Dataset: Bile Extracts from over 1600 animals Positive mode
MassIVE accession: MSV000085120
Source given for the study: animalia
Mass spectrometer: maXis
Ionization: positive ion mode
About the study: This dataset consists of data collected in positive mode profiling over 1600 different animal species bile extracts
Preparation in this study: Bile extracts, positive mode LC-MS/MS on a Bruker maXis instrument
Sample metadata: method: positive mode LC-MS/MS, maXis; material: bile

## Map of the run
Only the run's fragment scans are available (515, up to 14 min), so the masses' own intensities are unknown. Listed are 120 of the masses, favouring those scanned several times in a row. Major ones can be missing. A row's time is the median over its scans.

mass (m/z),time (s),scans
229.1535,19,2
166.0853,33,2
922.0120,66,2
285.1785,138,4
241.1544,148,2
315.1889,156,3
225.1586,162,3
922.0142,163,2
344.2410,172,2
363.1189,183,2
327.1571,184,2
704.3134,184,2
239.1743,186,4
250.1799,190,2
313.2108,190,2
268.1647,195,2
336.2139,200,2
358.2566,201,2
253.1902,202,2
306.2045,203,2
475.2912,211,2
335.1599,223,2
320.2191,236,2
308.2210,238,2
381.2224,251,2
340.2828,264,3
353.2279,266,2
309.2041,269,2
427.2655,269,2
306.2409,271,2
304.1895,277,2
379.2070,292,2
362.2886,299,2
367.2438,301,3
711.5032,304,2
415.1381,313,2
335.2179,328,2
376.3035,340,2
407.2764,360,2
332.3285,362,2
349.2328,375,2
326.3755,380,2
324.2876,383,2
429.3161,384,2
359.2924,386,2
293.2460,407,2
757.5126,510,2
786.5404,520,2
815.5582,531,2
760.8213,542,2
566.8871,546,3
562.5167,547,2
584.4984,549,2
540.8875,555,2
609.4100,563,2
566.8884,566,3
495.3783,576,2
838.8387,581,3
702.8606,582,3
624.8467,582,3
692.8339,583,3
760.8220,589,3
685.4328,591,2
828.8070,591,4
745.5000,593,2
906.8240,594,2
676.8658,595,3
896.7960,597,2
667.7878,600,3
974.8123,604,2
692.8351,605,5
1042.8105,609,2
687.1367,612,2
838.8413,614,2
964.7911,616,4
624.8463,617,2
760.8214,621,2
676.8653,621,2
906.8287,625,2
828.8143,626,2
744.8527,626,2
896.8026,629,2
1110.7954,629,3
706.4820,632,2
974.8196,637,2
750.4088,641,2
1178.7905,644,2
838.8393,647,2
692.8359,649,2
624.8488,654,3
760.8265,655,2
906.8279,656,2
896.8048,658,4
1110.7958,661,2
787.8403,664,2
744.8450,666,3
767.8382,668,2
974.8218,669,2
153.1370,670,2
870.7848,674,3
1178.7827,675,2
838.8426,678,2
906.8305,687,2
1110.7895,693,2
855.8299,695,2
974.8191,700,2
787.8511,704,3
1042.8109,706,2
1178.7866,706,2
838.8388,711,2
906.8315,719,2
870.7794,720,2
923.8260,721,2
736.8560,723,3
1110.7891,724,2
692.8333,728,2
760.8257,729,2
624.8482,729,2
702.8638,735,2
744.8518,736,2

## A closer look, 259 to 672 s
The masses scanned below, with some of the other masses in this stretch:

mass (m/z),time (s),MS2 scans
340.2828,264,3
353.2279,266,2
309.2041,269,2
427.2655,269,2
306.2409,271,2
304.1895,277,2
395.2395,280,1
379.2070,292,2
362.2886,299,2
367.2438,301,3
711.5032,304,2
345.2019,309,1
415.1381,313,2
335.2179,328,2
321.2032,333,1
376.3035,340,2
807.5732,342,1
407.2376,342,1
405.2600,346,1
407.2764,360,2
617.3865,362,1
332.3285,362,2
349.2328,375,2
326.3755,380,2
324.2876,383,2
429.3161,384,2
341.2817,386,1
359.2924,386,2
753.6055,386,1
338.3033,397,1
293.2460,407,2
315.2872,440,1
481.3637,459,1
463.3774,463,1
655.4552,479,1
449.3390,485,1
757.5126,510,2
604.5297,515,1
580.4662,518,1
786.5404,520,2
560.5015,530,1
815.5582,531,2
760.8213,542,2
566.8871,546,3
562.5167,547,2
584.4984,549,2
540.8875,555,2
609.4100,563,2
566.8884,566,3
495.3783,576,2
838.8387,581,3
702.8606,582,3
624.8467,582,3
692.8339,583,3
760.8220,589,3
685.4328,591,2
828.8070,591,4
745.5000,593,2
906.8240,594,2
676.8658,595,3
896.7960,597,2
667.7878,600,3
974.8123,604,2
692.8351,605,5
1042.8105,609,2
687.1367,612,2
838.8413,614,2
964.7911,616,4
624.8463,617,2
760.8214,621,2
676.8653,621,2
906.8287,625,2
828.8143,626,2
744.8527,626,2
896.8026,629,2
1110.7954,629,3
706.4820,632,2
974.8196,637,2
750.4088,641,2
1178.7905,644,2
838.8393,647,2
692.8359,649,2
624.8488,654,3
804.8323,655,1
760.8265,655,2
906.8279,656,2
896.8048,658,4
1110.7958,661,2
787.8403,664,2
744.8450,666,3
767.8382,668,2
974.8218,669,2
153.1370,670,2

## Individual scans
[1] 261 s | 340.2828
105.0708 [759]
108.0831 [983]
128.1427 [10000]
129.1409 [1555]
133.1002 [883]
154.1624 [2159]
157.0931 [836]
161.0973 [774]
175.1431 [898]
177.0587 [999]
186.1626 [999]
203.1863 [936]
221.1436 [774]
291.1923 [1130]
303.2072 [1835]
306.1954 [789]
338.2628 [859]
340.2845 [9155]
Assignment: Best ion formula, uncertain: C20H38NO3+. (p = 0.52).
Peaks:
- m/z 128.1427 C8H18N+
- m/z 133.1002 C10H13+
- m/z 340.2845 C20H38NO3+ (precursor)

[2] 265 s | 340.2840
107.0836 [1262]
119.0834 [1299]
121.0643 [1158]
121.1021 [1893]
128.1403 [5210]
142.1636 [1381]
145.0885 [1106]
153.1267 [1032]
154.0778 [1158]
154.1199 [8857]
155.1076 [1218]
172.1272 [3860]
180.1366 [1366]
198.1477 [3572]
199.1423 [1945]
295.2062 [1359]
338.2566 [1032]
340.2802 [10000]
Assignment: Best ion formula, uncertain: C20H38NO3+.

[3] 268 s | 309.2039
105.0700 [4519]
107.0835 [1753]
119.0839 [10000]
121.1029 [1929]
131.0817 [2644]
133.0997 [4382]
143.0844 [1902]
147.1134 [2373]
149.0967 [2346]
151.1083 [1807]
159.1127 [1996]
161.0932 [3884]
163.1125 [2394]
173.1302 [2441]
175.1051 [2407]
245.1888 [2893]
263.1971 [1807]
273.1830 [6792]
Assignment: Best ion formula, uncertain: C18H29O4+.

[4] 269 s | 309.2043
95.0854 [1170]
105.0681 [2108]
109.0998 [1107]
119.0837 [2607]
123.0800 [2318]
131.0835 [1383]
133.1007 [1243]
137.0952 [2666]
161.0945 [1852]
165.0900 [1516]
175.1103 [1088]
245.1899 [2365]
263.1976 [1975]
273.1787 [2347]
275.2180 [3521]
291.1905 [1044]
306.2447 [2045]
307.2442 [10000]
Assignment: Best ion formula, uncertain: C18H29O4+. (p = 0.79).
Peaks:
- m/z 95.0854 C7H11+
- m/z 105.0681 C8H9+
- m/z 109.0998 C8H13+
- m/z 119.0837 C9H11+
- m/z 123.0800 C8H11O+
- m/z 131.0835 C10H11+
- m/z 133.1007 C10H13+
- m/z 137.0952 C9H13O+
- m/z 161.0945 C11H13O+
- m/z 165.0900 C10H13O2+
- m/z 175.1103 C12H15O+
- m/z 245.1899 C17H25O+
- m/z 263.1976 C17H27O2+
- m/z 291.1905 C18H27O3+

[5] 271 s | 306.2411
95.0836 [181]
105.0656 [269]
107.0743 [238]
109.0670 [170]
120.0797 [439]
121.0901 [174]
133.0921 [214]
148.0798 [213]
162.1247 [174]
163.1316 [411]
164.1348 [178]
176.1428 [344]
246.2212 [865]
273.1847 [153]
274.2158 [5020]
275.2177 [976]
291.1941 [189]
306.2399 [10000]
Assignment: Composition C19H32NO2+; not identified further. A better scan would help confirm this. (p = 0.98).
Peaks:
- m/z 120.0797 C8H10N+
- m/z 176.1428 C12H18N+
- m/z 246.2212 C17H28N+
- m/z 274.2158 C18H28NO+
- m/z 306.2399 C19H32NO2+ (precursor)

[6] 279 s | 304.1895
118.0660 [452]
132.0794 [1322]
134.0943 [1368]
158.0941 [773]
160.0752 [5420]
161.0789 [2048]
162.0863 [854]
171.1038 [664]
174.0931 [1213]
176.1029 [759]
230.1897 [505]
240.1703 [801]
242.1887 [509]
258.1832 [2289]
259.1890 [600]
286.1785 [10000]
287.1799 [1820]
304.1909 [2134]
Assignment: Composition C18H26NO3+; not identified further. (p = 0.99).
Peaks:
- m/z 132.0794 C9H10N+
- m/z 134.0943 C9H12N+
- m/z 158.0941 C11H12N+
- m/z 160.0752 C10H10NO+
- m/z 230.1897 C16H24N+
- m/z 242.1887 C17H24N+
- m/z 258.1832 C17H24NO+
- m/z 286.1785 C18H24NO2+
- m/z 304.1909 C18H26NO3+ (precursor)

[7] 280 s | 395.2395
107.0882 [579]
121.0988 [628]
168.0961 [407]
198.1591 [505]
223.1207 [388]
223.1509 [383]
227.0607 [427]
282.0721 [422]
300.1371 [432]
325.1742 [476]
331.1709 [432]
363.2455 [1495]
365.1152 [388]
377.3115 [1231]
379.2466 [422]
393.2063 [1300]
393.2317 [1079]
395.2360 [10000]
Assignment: Unknown.

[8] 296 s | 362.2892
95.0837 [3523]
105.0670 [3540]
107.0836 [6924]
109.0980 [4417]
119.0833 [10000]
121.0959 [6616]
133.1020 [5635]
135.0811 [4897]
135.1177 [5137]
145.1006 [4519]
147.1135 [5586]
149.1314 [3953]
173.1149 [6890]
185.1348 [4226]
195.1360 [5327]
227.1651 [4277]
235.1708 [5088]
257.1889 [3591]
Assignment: Best ion formula, uncertain: C19H40NO5+. A better scan would help confirm this. Some main peaks are unassigned, so the spectrum may be mixed.

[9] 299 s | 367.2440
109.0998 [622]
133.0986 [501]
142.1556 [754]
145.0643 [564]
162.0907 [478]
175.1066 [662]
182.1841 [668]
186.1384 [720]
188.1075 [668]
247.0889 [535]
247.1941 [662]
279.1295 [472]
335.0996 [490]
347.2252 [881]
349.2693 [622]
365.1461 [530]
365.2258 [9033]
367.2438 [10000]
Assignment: Composition C19H36NaO5+; not identified further. This ion alone may not settle the call.

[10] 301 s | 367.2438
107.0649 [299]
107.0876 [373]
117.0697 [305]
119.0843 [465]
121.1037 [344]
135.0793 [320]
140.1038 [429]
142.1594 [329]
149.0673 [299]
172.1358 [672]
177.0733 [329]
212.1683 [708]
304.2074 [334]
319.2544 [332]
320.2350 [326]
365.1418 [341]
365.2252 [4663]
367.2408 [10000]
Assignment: Composition C19H36NaO5+; not identified further. This ion alone may not settle the call.

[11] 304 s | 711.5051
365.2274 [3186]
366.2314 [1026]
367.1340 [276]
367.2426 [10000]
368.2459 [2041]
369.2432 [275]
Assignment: Best ion formula, uncertain: C38H72NaO10+. This ion alone may not settle the call. (p = 0.63)

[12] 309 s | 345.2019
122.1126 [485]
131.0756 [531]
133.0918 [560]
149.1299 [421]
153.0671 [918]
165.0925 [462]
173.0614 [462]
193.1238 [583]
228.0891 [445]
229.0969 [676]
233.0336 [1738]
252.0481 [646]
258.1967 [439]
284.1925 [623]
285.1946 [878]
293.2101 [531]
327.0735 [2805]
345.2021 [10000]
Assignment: Best ion formula, uncertain: C21H29O4+. A better scan would help confirm this.

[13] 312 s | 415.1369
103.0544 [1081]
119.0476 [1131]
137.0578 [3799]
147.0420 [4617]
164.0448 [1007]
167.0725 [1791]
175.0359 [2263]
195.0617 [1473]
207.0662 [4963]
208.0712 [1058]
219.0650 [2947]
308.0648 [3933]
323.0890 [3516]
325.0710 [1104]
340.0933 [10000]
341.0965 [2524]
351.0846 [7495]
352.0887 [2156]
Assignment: [M+H]+ of C22H22O8; a weak lead is COC(=O)C=Cc1ccc(OC(=Cc2ccc(O)c(OC)c2)C(=O)OC)c(OC)c1 or something close to it. (p = 0.50).
Structure candidates for C22H22O8 [M+H]+, most likely first:
- COC(=O)C=Cc1ccc(OC(=Cc2ccc(O)c(OC)c2)C(=O)OC)c(OC)c1 (0.38)
- COC(=O)C=Cc1ccc(OC(=Cc2ccc(O)cc2OC)C(=O)OC)cc1OC (0.07)
- COC(=O)C=Cc1cc(OC)c2c(c1)C(C(=O)OC)C(c1ccc(O)c(OC)c1)O2 (0.05)
- other (0.50)
Peaks:
- m/z 103.0544 C8H7+
- m/z 119.0476 C8H7O+
- m/z 137.0578 C8H9O2+
- m/z 147.0420 C9H7O2+
- m/z 219.0650 C12H11O4+
- m/z 323.0890 C19H15O5+
- m/z 325.0710 C18H13O6+
- m/z 351.0846 C20H15O6+

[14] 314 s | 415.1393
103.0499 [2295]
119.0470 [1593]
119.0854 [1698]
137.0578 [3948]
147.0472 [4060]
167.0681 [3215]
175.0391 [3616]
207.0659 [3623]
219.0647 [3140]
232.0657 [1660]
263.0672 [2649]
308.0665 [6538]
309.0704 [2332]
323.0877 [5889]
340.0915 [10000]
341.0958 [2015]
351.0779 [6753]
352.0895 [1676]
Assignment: Likely formula C22H22O8 ([M+H]+, ion C22H23O8+). (p = 0.88).
Structure candidates for C22H22O8 [M+H]+, most likely first:
- COC(=O)C=Cc1ccc(OC(=Cc2ccc(O)c(OC)c2)C(=O)OC)c(OC)c1 (0.38)
- COC(=O)C=Cc1ccc(OC(=Cc2ccc(O)cc2OC)C(=O)OC)cc1OC (0.07)
- COC(=O)C=Cc1cc(OC)c2c(c1)C(C(=O)OC)C(c1ccc(O)c(OC)c1)O2 (0.05)
- other (0.50)
Peaks:
- m/z 119.0470 C8H7O+
- m/z 119.0854 C9H11+
- m/z 137.0578 C8H9O2+
- m/z 167.0681 C9H11O3+
- m/z 175.0391 C10H7O3+
- m/z 219.0647 C12H11O4+
- m/z 263.0672 C17H11O3+
- m/z 323.0877 C19H15O5+

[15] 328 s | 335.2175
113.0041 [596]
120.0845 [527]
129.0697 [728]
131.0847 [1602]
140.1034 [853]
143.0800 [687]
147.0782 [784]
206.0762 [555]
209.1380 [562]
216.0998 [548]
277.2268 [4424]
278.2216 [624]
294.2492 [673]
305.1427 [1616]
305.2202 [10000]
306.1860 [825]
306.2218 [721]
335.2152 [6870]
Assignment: By mass alone: 131.0847 C10H11+, 129.0697 C10H9+.

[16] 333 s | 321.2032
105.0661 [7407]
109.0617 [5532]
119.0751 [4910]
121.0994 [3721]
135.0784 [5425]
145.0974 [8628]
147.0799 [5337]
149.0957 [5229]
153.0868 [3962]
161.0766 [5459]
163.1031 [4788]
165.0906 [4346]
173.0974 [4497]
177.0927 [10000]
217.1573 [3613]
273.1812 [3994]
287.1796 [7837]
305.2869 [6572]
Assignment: Best ion formula, uncertain: C19H29O4+. A better scan would help confirm this. Some main peaks are unassigned, so the spectrum may be mixed.

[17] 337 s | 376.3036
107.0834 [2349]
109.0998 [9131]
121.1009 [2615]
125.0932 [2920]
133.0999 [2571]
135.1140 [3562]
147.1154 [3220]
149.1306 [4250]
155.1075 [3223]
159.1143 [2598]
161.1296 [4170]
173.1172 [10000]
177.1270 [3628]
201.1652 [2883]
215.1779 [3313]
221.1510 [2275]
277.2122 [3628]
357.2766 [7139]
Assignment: Likely formula C20H38O5 ([M+NH4]+, ion C20H42NO5+). (p = 0.84).
Peaks:
- m/z 107.0834 C8H11+
- m/z 109.0998 C8H13+
- m/z 121.1009 C9H13+
- m/z 133.0999 C10H13+
- m/z 147.1154 C11H15+
- m/z 149.1306 C11H17+
- m/z 159.1143 C12H15+
- m/z 173.1172 C9H17O3+
- m/z 177.1270 C12H17O+
- m/z 277.2122 C18H29O2+

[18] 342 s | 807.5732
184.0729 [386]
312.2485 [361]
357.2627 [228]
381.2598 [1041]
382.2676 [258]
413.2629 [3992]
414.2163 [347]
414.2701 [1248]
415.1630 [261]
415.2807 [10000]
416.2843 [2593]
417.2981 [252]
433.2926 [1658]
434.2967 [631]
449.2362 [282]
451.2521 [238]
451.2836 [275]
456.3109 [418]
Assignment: Composition C48H80NaO8+; not identified further. (p = 1.00) Likely class: Steroids and steroid derivatives.

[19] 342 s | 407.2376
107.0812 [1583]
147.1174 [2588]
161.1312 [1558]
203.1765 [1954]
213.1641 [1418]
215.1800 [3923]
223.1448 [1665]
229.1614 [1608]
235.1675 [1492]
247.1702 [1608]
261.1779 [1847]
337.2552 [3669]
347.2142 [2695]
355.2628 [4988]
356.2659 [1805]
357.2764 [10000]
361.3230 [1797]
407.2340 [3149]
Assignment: Losses from the precursor: C2H4O2 to 347.2142, C6H10O4 to 261.1779.

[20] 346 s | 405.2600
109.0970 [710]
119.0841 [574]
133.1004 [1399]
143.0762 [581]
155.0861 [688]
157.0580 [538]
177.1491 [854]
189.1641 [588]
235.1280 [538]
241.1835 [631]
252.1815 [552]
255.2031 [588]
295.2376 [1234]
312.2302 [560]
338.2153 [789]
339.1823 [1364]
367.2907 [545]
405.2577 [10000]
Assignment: Composition C22H38NaO5+; not identified further. This ion alone may not settle the call.

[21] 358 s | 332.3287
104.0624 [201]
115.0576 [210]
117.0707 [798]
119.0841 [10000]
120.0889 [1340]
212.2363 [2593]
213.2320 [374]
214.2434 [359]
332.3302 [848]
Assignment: [M]+ of C23H42N; a weak lead is Benzyl-dimethyl-tetradecylammonium, CCCCCCCCCCCCCC[N+](C)(C)Cc1ccccc1 or something close to it. (p = 0.51). Likely class: Benzene and substituted derivatives. A better scan would help confirm this.
Peaks:
- m/z 119.0841 C9H11+
- m/z 212.2363 C14H30N+
- m/z 332.3302 C23H42N+ (precursor)

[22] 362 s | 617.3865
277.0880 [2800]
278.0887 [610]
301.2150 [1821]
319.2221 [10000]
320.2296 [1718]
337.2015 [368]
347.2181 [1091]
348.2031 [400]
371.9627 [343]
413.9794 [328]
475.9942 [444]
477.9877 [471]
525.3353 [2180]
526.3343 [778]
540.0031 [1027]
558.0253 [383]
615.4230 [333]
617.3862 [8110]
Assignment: [M+H-H2O]+ of C36H56O9; a weak lead is Calenduloside E, CC1(C)CCC2(C(=O)O)CCC3(C)C(=CCC4C5(C)CCC(OC6OC(C(=O)O)C(O)C(O)C6O)C(C)(C)C5CCC43C)C2C1 or something close to it. What was isolated is the M+2 isotope of that ion. (p = 0.65)

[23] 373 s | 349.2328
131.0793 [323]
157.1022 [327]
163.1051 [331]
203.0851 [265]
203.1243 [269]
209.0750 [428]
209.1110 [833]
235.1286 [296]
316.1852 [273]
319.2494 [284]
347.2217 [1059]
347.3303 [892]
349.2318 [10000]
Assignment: By mass alone: 163.1051 C6H15N2O3+, 131.0793 C5H11N2O2+.

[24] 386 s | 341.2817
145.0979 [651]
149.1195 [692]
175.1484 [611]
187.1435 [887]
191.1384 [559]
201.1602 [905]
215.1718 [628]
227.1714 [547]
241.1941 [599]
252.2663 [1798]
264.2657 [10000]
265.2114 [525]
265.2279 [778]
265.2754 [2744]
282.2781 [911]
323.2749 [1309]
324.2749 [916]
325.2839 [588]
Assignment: Formula candidates: C19H37N2O3+, score 0.55. If right, neutral C19H36N2O3, [M+H]+. Assuming C19H37N2O3+: fragments: 282.2781 C18H36NO+, 265.2279 C16H29N2O+, 264.2657 C18H34N+, 252.2663 C17H34N+, 241.1941 C18H25+, 215.1718 C11H23N2O2+, 201.1602 C10H21N2O2+, 191.1384 C8H19N2O3+, 187.1435 C9H19N2O2+, 175.1484 C13H19+.

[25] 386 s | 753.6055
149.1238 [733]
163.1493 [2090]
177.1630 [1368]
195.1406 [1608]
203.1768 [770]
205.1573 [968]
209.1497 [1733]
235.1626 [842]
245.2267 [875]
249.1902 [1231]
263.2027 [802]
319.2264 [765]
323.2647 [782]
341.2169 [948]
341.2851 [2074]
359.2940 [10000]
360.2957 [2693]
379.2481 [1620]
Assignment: Composition C48H81O6+; not identified further. A better scan would help confirm this. (p = 0.98).
Peaks:
- m/z 177.1630 C13H21+
- m/z 203.1768 C15H23+
- m/z 205.1573 C14H21O+
- m/z 245.2267 C18H29+
- m/z 319.2264 C20H31O3+
- m/z 359.2940 C24H39O2+
- m/z 379.2481 C22H35O5+

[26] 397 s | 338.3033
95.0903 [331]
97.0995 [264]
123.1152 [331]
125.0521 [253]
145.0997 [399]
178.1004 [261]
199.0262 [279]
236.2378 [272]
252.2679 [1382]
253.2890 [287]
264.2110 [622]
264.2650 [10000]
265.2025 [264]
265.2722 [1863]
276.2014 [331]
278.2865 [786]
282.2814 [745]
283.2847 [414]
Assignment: A weak lead: Cer 21:1;O2, C21H41NO3, [M+H-H2O]+. (p = 0.50).
Peaks:
- m/z 252.2679 C17H34N+
- m/z 264.2650 C18H34N+

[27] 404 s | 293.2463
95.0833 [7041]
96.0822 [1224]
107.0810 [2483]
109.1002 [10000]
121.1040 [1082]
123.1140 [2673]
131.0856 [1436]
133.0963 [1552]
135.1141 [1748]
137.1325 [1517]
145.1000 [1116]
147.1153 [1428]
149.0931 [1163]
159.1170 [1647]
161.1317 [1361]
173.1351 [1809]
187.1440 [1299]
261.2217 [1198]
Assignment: Composition C19H33O2+; not identified further. (p = 1.00).
Peaks:
- m/z 95.0833 C7H11+
- m/z 109.1002 C8H13+
- m/z 131.0856 C10H11+
- m/z 137.1325 C10H17+
- m/z 145.1000 C11H13+
- m/z 147.1153 C11H15+
- m/z 159.1170 C12H15+
- m/z 161.1317 C12H17+
- m/z 261.2217 C18H29O+

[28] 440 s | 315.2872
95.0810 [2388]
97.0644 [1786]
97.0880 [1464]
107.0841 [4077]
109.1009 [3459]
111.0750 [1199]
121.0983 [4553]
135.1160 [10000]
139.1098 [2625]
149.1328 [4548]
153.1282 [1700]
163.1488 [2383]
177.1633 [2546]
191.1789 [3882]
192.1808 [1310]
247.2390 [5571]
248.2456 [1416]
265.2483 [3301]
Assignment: Likely formula C19H38O3 ([M+H]+, ion C19H39O3+). (p = 0.85). Likely class: Fatty Acyls.
Peaks:
- m/z 97.0644 C6H9O+
- m/z 107.0841 C8H11+
- m/z 109.1009 C8H13+
- m/z 135.1160 C10H15+
- m/z 139.1098 C9H15O+
- m/z 149.1328 C11H17+
- m/z 247.2390 C18H31+
- m/z 265.2483 C18H33O+

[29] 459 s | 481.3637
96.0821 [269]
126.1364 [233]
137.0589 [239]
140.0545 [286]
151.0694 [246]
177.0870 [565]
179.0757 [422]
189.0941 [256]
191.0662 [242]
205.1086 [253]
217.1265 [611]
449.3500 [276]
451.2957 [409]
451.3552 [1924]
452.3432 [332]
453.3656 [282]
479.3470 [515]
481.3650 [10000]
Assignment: Losses from the precursor: CO to 453.3656.

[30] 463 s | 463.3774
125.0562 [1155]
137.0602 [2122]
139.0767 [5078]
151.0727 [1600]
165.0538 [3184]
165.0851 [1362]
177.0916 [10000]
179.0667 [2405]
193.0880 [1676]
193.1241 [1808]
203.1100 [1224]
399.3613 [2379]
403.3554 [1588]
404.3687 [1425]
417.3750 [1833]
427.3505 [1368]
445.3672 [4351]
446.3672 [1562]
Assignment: Best ion formula, uncertain: C29H51O4+.

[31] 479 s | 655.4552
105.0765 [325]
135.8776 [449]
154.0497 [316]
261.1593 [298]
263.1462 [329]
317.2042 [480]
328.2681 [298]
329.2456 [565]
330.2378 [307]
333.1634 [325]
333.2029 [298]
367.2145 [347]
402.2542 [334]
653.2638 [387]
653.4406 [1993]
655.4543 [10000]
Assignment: Best ion formula, uncertain: C34H69KN2O5P+. This ion alone may not settle the call.

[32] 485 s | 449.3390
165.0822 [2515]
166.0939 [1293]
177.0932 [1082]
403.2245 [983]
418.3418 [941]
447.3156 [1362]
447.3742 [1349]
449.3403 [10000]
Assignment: Best ion formula, uncertain: C29H46NaO2+. This ion alone may not settle the call.

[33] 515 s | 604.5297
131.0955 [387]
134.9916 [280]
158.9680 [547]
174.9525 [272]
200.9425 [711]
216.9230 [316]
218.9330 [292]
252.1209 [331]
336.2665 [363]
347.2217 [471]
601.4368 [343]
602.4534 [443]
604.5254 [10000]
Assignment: Composition C36H71NNaO4+; not identified further. This ion alone may not settle the call.

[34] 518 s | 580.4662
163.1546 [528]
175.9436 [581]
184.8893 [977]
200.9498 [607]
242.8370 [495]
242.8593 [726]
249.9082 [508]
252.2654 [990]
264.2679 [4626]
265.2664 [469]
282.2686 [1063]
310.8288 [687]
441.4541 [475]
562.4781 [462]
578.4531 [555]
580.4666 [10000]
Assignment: Best ion formula, uncertain: C33H67KNO4+. This ion alone may not settle the call.

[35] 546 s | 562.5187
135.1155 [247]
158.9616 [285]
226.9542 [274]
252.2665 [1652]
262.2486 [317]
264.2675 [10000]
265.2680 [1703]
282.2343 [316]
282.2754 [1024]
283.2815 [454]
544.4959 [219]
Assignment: The fragments point to ceramide: Cer 18:1;O2/18:2, C36H67NO3, [M+H]+.
Peaks:
- m/z 252.2665 C17H34N+
- m/z 264.2675 C18H34N+
- m/z 282.2754 C18H36NO+

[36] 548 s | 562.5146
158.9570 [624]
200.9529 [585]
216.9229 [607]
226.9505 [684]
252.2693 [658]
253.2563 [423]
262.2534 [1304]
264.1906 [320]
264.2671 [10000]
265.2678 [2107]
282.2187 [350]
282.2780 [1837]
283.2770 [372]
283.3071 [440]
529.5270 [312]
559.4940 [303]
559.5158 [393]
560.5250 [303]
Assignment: ceramide; Cer 18:1;O2/18:2; C36H67NO3; [M+H]+.
Peaks:
- m/z 262.2534 C18H32N+
- m/z 264.2671 C18H34N+
- m/z 282.2780 C18H36NO+

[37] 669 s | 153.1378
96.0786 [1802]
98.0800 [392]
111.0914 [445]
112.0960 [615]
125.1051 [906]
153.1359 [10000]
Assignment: Composition C9H17N2+; not identified further. (p = 1.00). Likely class: Azepanes.
Peaks:
- m/z 96.0786 C6H10N+
- m/z 111.0914 C6H11N2+
- m/z 125.1051 C7H13N2+
- m/z 153.1359 C9H17N2+ (precursor)

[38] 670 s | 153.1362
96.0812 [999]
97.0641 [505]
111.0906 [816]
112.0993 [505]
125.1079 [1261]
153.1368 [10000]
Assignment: Composition C9H17N2+; not identified further. (p = 0.92).
Peaks:
- m/z 96.0812 C6H10N+
- m/z 111.0906 C6H11N2+
- m/z 125.1079 C7H13N2+
- m/z 153.1368 C9H17N2+ (precursor)

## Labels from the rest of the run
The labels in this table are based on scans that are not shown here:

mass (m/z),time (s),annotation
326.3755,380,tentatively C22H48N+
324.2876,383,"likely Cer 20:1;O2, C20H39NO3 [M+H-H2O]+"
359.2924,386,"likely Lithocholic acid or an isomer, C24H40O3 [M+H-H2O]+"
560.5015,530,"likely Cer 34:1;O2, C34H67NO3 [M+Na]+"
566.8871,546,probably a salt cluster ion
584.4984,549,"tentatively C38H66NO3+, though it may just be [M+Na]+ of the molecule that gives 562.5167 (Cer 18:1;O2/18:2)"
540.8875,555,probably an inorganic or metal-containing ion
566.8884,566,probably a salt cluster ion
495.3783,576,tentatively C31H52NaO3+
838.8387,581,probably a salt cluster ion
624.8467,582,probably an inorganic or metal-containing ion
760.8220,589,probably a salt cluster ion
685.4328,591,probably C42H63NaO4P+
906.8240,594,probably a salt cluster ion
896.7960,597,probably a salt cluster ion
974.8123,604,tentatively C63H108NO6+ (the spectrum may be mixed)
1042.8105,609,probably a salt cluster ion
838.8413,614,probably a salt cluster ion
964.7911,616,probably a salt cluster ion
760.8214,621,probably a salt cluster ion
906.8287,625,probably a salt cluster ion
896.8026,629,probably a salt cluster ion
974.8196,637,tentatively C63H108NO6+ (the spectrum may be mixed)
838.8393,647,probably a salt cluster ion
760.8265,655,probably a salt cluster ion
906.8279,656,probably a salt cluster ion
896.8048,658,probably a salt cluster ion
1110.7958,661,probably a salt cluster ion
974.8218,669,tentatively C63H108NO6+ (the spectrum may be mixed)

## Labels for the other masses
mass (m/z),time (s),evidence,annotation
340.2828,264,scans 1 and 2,tentatively C20H38NO3+
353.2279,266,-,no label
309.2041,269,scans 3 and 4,tentatively C18H29O4+
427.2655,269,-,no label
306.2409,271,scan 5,probably C19H32NO2+
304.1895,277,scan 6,C18H26NO3+
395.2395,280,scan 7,no label
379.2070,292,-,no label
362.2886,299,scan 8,tentatively C19H40NO5+ (the spectrum may be mixed)
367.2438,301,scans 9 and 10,probably C19H36NaO5+
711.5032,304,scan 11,tentatively C38H72NaO10+
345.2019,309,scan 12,tentatively C21H29O4+
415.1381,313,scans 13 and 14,"tentatively COC(=O)C=Cc1ccc(OC(=Cc2ccc(O)c(OC)c2)C(=O)OC)c(OC)c1 or an isomer, C22H22O8 [M+H]+"
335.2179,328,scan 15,no label
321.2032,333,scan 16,tentatively C19H29O4+ (the spectrum may be mixed)
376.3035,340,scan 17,probably C20H38O5 [M+NH4]+
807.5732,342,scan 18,C48H80NaO8+
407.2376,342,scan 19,no label
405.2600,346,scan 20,probably C22H38NaO5+
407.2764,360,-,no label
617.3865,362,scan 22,perhaps an isotope peak of C36H55O8+
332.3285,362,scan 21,"tentatively Benzyl-dimethyl-tetradecylammonium or an isomer, C23H42N [M]+, usually a lab contaminant"
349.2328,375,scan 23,no label
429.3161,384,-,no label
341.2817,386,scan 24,no label
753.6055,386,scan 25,probably C48H81O6+
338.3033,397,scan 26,"tentatively Cer 21:1;O2, C21H41NO3 [M+H-H2O]+"
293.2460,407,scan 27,C19H33O2+
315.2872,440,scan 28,probably C19H38O3 [M+H]+
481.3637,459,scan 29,no label
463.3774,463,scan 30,tentatively C29H51O4+
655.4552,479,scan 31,tentatively C34H69KN2O5P+
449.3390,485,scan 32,tentatively C29H46NaO2+
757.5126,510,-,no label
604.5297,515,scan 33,probably C36H71NNaO4+
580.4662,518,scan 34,tentatively C33H67KNO4+
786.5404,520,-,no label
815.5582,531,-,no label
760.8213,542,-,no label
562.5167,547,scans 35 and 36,"Cer 18:1;O2/18:2, C36H67NO3 [M+H]+"
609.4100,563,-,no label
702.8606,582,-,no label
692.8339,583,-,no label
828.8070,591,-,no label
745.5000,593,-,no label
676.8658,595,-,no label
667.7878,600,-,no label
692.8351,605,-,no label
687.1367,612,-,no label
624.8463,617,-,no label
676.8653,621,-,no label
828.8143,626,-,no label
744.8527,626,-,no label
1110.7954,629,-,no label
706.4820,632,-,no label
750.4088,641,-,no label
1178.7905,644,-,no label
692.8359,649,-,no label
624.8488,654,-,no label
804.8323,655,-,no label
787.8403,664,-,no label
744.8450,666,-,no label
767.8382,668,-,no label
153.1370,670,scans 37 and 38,C9H17N2+